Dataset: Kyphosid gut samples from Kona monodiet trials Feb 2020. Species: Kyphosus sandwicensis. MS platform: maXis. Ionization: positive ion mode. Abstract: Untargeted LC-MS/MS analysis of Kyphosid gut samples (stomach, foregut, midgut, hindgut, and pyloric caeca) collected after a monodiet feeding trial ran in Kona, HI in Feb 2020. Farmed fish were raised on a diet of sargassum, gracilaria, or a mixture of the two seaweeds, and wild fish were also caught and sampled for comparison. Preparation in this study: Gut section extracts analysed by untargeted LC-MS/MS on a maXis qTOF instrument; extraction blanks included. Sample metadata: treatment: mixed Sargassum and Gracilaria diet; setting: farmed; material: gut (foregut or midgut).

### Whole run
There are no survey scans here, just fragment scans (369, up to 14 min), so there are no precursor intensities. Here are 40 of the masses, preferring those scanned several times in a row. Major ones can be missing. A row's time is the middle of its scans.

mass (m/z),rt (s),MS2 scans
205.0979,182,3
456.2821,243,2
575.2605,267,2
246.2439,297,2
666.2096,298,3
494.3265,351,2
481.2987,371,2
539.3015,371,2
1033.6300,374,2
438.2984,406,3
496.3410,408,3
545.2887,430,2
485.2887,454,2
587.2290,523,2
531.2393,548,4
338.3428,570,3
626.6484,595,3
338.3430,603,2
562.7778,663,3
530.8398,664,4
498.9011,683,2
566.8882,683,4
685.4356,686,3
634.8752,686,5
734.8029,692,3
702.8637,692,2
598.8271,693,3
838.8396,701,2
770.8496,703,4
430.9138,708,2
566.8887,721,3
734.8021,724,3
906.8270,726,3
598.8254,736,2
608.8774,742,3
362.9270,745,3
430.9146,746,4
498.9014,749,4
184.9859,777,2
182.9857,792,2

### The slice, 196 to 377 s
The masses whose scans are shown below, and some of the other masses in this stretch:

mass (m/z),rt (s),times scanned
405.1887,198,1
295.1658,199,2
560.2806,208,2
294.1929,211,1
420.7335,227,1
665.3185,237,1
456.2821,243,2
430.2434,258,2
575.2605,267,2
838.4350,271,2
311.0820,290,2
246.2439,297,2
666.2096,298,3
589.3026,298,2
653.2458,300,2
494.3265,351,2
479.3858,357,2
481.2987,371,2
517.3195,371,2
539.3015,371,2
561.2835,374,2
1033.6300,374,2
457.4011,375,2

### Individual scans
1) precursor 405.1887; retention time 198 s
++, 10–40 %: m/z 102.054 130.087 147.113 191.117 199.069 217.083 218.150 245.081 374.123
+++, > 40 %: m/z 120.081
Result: Fragments with one fitting formula: 130.087 C6H12NO2+, 120.081 C8H10N+. No confident formula. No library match.

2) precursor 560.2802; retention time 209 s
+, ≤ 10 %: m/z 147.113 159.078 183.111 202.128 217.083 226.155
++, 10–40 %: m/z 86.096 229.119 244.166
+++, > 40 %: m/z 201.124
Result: Fragments with one fitting formula: 86.096 C5H12N+. No confident formula. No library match.

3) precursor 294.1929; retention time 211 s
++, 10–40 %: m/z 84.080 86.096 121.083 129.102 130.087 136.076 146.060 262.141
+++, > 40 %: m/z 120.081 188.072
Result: Fragments with one fitting formula: 130.087 C6H12NO2+, 129.102 C6H13N2O+, 120.081 C8H10N+, 86.096 C5H12N+, 84.080 C5H10N+. No confident formula. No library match.

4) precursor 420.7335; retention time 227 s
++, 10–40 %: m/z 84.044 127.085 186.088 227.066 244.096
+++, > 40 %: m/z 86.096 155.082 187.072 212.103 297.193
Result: Fragments with one fitting formula: 86.096 C5H12N+, 84.044 C4H6NO+. No confident formula. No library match.

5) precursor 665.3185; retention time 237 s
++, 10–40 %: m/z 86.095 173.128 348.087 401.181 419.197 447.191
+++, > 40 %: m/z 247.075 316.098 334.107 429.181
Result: Best ion formula, uncertain: C27H49N6O11S+. Confidence 0.59.
Assigned peaks:
173.128: C8H17N2O2+
Possible structures for C27H48N6O11S [M+H]+ (probability):
CSCCC(NC(=O)C(N)CC(=O)O)C(=O)NC(CO)C(=O)NC(CC(C)C)C(=O)NC(C(=O)NC(C(=O)O)C(C)C)C(C)O (in silico): 12%
none of these: 88%

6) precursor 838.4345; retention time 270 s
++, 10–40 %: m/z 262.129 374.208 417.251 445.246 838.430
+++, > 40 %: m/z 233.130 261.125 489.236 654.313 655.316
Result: No confident formula. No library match.

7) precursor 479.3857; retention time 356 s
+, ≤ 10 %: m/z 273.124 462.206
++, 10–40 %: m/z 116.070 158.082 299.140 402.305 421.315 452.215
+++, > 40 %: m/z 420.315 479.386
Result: Best ion formula, uncertain: C28H51N2O4+. A better scan would help confirm this.

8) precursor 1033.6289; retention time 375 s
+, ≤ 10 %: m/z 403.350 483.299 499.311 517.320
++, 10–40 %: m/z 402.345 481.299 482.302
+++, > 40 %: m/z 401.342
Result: Best ion formula, uncertain: C54H97O14S2+. Confidence 0.74. Likely class: Steroids and steroid derivatives.

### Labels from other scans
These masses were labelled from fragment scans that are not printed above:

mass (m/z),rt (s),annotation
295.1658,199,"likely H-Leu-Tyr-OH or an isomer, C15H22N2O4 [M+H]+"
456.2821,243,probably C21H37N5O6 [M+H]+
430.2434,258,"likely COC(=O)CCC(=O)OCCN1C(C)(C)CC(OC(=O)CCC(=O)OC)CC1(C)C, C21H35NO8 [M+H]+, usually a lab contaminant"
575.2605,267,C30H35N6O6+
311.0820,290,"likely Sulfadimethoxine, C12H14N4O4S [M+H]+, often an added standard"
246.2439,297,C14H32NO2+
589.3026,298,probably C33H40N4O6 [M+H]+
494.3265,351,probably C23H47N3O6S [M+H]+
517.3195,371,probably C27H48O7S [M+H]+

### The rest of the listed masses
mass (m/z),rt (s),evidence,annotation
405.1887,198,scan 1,not assigned
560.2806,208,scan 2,not assigned
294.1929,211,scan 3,not assigned
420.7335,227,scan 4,not assigned
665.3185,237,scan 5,tentatively C27H49N6O11S+
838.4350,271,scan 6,not assigned
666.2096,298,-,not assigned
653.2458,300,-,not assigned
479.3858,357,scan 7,tentatively C28H51N2O4+
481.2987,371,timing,probably [M+H-2H2O]+ of the molecule that gives 517.3195 (C27H48O7S)
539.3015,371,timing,probably [M+Na]+ of the molecule that gives 517.3195 (C27H48O7S)
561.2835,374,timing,probably [M+2Na-H]+ of the molecule that gives 517.3195 (C27H48O7S)
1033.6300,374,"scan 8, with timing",probably [2M+H]+ of the molecule that gives 517.3195 (C27H48O7S)
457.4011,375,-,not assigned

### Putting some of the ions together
- At 371 s, 5 masses probably come from one molecule, C27H48O7S: 517.3195 [M+H]+, 539.3015 [M+Na]+, 481.2987 [M+H-2H2O]+, 561.2835 [M+2Na-H]+ and 1033.6300 [2M+H]+.